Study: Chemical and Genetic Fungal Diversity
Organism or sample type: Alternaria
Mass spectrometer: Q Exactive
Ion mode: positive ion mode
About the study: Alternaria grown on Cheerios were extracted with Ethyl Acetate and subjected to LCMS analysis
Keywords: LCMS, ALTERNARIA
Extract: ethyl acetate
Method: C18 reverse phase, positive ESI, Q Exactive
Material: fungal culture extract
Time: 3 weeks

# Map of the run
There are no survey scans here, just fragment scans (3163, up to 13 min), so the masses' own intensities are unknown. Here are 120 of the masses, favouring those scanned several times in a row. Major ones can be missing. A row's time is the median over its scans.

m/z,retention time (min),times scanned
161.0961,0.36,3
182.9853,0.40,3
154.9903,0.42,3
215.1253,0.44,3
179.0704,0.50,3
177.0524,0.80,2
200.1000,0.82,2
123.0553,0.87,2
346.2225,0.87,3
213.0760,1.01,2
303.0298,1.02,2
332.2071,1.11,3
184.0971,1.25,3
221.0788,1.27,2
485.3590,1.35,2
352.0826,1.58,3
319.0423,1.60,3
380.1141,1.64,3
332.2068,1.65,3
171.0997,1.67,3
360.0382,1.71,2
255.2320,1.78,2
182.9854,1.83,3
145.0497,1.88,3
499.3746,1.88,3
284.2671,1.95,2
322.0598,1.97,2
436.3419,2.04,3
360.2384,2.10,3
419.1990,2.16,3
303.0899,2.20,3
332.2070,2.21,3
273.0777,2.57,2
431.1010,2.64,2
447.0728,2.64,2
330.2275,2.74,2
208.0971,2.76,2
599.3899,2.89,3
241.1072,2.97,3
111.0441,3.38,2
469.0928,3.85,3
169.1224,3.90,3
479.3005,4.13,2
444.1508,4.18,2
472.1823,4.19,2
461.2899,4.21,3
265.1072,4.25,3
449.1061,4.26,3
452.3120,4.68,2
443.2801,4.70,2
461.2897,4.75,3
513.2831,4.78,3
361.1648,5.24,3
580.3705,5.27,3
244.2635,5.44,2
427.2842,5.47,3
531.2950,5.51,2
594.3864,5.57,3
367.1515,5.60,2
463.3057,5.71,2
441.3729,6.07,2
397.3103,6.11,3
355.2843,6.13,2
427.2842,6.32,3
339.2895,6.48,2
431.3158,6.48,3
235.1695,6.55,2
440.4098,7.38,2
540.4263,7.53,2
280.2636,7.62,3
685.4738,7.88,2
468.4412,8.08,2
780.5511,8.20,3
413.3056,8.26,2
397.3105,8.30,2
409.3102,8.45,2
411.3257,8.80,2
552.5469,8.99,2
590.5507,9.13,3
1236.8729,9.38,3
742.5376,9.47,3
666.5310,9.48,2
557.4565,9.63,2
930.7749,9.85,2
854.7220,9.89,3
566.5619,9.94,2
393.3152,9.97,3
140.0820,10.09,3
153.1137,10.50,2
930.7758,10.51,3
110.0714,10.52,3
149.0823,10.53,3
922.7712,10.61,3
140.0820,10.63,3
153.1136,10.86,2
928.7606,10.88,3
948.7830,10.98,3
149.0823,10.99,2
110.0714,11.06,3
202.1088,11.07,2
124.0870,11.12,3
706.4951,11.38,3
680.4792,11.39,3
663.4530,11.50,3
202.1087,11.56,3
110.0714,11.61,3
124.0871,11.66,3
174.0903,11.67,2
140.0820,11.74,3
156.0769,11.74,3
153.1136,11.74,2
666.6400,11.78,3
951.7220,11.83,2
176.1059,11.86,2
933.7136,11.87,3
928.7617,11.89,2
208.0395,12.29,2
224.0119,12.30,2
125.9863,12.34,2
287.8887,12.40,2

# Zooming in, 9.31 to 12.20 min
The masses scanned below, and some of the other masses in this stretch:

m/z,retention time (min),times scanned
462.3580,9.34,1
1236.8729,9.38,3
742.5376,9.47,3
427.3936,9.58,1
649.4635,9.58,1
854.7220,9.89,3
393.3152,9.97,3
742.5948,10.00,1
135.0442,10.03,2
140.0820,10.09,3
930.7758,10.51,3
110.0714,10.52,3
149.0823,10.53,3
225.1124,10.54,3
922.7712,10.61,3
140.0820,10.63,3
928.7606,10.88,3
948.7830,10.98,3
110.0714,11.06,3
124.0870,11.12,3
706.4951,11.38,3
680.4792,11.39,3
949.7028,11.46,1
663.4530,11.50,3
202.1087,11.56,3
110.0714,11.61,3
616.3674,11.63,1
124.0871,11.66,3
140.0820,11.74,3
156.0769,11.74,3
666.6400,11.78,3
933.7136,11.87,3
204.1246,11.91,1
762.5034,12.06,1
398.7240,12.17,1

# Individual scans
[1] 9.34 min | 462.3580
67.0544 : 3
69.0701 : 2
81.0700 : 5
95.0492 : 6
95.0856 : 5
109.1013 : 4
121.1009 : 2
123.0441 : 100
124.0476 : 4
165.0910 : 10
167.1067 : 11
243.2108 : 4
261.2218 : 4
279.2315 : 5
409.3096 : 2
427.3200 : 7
Likely formula C28H44O4 ([M+NH4]+, ion C28H48NO4+). Estimated probability 0.98.
Annotated peaks: m/z 427.3200 C28H43O3+; m/z 279.2315 C18H31O2+; m/z 243.2108 C18H27+; m/z 167.1067 C10H15O2+; m/z 165.0910 C10H13O2+; m/z 123.0441 C7H7O2+; m/z 109.1013 C8H13+; m/z 95.0856 C7H11+; m/z 95.0492 C6H7O+; m/z 81.0700 C6H9+

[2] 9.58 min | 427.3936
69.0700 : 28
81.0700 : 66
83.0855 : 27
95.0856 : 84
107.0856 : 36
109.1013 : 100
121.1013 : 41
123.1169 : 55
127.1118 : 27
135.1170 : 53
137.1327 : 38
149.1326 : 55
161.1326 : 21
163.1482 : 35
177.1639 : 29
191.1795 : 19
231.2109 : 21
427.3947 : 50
Likely formula C30H50O ([M+H]+, ion C30H51O+). Estimated probability 0.95.
Candidates for C30H50O [M+H]+, with the chance of each: 0.30 Friedelin, CC1C(=O)CCC2C1(C)CCC1C2(C)CCC2(C)C3CC(C)(C)CCC3(C)CCC12C; 0.08 Germanicol, CC1(C)C=C2C3CCC4C5(C)CCC(O)C(C)(C)C5CCC4(C)C3(C)CCC2(C)CC1; 0.05 CC1C(=O)CCC2C1(C)CCC1(C)C3(C)CCC4(C)CCC(C)(C)CC4C3CCC21C; 0.03 CC1CC(C)(C)CC2C1CCC1(C)C3CCC4(C)C(C)C(=O)CCC4C3(C)CCC21C; 0.54 other
Annotated peaks: m/z 427.3947 precursor; m/z 231.2109 C17H27+; m/z 191.1795 C14H23+; m/z 177.1639 C13H21+; m/z 163.1482 C12H19+; m/z 161.1326 C12H17+; m/z 149.1326 C11H17+; m/z 137.1327 C10H17+; m/z 135.1170 C10H15+; m/z 127.1118 C8H15O+; m/z 123.1169 C9H15+; m/z 121.1013 C9H13+; m/z 109.1013 C8H13+; m/z 107.0856 C8H11+; m/z 95.0856 C7H11+; m/z 83.0855 C6H11+; m/z 81.0700 C6H9+; m/z 69.0700 C5H9+

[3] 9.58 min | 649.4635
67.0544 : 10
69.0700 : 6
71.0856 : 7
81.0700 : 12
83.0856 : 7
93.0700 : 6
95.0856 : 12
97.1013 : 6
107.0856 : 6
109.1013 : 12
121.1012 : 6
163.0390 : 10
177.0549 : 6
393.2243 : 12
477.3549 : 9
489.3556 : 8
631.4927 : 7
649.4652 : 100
Likely formula C36H66O8 ([M+Na]+, ion C36H66NaO8+). A better scan would help confirm this. Estimated probability 0.79.
Annotated peaks: m/z 649.4652 precursor; m/z 489.3556 C28H50NaO5+; m/z 477.3549 C27H50NaO5+; m/z 393.2243 C20H34NaO6+; m/z 177.0549 C10H9O3+; m/z 163.0390 C9H7O3+; m/z 121.1012 C9H13+; m/z 109.1013 C8H13+; m/z 107.0856 C8H11+; m/z 97.1013 C7H13+; m/z 95.0856 C7H11+; m/z 93.0700 C7H9+; m/z 83.0856 C6H11+; m/z 81.0700 C6H9+; m/z 71.0856 C5H11+; m/z 69.0700 C5H9+; m/z 67.0544 C5H7+

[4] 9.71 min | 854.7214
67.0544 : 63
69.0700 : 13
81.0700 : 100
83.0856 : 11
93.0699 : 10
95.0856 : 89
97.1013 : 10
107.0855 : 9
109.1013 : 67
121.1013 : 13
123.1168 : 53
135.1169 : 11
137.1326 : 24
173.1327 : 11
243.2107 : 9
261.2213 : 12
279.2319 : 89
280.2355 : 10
Best formula C54H92O6 as [M+NH4]+; not identified further.
Annotated peaks: m/z 279.2319 C18H31O2+; m/z 261.2213 C18H29O+; m/z 243.2107 C18H27+; m/z 173.1327 C13H17+; m/z 137.1326 C10H17+; m/z 135.1169 C10H15+; m/z 123.1168 C9H15+; m/z 121.1013 C9H13+; m/z 109.1013 C8H13+; m/z 107.0855 C8H11+; m/z 97.1013 C7H13+; m/z 95.0856 C7H11+; m/z 93.0699 C7H9+; m/z 83.0856 C6H11+; m/z 81.0700 C6H9+; m/z 69.0700 C5H9+; m/z 67.0544 C5H7+

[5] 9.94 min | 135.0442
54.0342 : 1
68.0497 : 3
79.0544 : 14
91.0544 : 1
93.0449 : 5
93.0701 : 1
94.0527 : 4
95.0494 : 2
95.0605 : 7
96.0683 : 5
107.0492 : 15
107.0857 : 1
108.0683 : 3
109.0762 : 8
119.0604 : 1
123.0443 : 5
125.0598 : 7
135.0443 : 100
Composition C8H7O2+; not identified further.

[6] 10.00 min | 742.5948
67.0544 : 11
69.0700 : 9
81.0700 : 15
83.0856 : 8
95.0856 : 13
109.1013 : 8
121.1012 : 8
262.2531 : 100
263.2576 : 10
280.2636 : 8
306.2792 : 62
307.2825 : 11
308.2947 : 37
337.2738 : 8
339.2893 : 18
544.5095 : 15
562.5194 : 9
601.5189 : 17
Formula candidates: C41H80N3O8+, score 0.33. Fragments with one fitting formula: 121.1012 C9H13+, 109.1013 C8H13+, 95.0856 C7H11+, 83.0856 C6H11+, 81.0700 C6H9+, 69.0700 C5H9+, 67.0544 C5H7+.

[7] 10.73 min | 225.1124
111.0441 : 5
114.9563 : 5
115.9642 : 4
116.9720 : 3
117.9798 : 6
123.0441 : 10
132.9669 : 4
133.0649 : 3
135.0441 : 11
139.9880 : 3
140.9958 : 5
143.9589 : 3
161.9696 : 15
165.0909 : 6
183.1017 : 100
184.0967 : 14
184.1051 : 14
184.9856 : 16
Likely formula C12H16O4 ([M+H]+, ion C12H17O4+). A better scan would help confirm this. Estimated probability 0.91.
Annotated peaks: m/z 183.1017 C10H15O3+; m/z 165.0909 C10H13O2+; m/z 135.0441 C8H7O2+; m/z 123.0441 C7H7O2+; m/z 111.0441 C6H7O2+

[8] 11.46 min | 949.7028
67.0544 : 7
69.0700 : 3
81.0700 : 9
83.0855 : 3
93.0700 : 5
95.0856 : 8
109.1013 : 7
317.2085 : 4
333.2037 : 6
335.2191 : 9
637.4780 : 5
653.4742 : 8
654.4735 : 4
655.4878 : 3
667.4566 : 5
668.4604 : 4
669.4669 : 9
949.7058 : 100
Fragments with one fitting formula: 109.1013 C8H13+, 95.0856 C7H11+, 93.0700 C7H9+, 83.0855 C6H11+, 81.0700 C6H9+, 69.0700 C5H9+, 67.0544 C5H7+.

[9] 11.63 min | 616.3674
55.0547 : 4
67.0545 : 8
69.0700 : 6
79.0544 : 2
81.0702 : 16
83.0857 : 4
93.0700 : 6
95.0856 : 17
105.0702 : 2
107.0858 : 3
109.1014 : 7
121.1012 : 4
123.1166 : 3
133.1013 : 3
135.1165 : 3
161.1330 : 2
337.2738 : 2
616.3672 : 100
Likely formula C30H51N5O7 ([M+Na]+, ion C30H51N5NaO7+). Estimated probability 0.91. Likely class: Peptidomimetics. Another ion of the same compound would help confirm this.
Annotated peaks: m/z 616.3672 precursor; m/z 337.2738 C21H37O3+; m/z 161.1330 C12H17+; m/z 135.1165 C10H15+; m/z 133.1013 C10H13+; m/z 123.1166 C9H15+; m/z 121.1012 C9H13+; m/z 109.1014 C8H13+; m/z 107.0858 C8H11+; m/z 105.0702 C8H9+; m/z 95.0856 C7H11+; m/z 93.0700 C7H9+; m/z 83.0857 C6H11+; m/z 81.0702 C6H9+; m/z 79.0544 C6H7+; m/z 69.0700 C5H9+; m/z 67.0545 C5H7+; m/z 55.0547 C4H7+

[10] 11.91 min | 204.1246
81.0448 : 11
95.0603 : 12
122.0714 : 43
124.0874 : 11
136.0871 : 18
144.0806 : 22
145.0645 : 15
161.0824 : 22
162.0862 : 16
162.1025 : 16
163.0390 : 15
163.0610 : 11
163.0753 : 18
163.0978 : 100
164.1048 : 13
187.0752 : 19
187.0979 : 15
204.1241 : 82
Composition C10H14N5+; not identified further. Estimated probability 0.98.
Annotated peaks: m/z 204.1241 precursor; m/z 187.0979 C10H11N4+; m/z 164.1048 C8H12N4+•; m/z 163.0978 C8H11N4+; m/z 162.1025 C9H12N3+; m/z 161.0824 C8H9N4+; m/z 136.0871 C7H10N3+; m/z 124.0874 C6H10N3+; m/z 122.0714 C6H8N3+; m/z 95.0603 C5H7N2+; m/z 81.0448 C4H5N2+

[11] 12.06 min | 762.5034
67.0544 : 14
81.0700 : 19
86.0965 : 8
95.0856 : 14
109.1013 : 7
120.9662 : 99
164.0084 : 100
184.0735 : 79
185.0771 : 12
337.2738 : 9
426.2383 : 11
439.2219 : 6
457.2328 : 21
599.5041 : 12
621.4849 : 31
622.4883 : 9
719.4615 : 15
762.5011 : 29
Composition C41H74NNaO8P+; not identified further. Estimated probability 0.94.
Annotated peaks: m/z 762.5011 precursor; m/z 719.4615 C39H69NaO8P+; m/z 621.4849 C39H66NaO4+; m/z 599.5041 C39H67O4+; m/z 457.2328 C21H39NaO7P+; m/z 439.2219 C21H37NaO6P+; m/z 426.2383 C20H38NNaO5P+; m/z 337.2738 C21H37O3+; m/z 164.0084 C2H8NNaO4P+; m/z 109.1013 C8H13+; m/z 95.0856 C7H11+; m/z 86.0965 C5H12N+; m/z 81.0700 C6H9+; m/z 67.0544 C5H7+

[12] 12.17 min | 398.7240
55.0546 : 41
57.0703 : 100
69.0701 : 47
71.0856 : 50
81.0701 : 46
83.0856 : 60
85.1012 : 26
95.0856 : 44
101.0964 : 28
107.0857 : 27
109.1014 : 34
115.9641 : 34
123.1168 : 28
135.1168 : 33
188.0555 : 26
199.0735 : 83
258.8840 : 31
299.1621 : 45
Fragments with one fitting formula: 135.1168 C10H15+, 123.1168 C9H15+, 109.1014 C8H13+, 107.0857 C8H11+, 101.0964 C6H13O+, 95.0856 C7H11+, 85.1012 C6H13+, 83.0856 C6H11+, 81.0701 C6H9+, 71.0856 C5H11+, 69.0701 C5H9+, 57.0703 C4H9+, 55.0546 C4H7+.

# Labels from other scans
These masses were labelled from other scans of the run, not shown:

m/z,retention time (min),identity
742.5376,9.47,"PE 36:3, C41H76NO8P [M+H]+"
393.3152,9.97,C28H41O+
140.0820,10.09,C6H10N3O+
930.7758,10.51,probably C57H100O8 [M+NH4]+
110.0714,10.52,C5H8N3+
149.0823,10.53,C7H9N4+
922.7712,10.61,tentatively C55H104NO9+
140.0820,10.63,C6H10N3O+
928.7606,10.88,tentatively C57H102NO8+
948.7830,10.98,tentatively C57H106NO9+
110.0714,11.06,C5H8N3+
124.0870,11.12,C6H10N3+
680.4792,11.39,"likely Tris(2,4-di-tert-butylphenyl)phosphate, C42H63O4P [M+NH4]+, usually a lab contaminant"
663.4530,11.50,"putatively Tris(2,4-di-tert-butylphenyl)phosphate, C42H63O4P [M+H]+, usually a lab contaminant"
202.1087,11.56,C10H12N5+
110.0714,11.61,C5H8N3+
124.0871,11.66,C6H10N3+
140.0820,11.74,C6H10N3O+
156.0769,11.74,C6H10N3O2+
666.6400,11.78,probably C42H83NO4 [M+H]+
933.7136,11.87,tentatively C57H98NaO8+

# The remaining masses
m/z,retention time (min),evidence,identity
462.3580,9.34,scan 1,probably C28H44O4 [M+NH4]+
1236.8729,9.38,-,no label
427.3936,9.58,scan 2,probably C30H50O [M+H]+
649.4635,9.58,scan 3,probably C36H66O8 [M+Na]+
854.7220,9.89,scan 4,probably C54H92O6 [M+NH4]+
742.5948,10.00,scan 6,no label
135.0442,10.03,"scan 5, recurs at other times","probably C8H7O2+ (perhaps background, or a peak's tail)"
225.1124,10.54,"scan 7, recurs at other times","probably C12H16O4 [M+H]+ (perhaps background, or a peak's tail)"
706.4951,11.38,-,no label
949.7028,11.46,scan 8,no label
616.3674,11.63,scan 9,probably C30H51N5O7 [M+Na]+
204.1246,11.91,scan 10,C10H14N5+
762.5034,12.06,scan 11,C41H74NNaO8P+
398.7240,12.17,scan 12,no label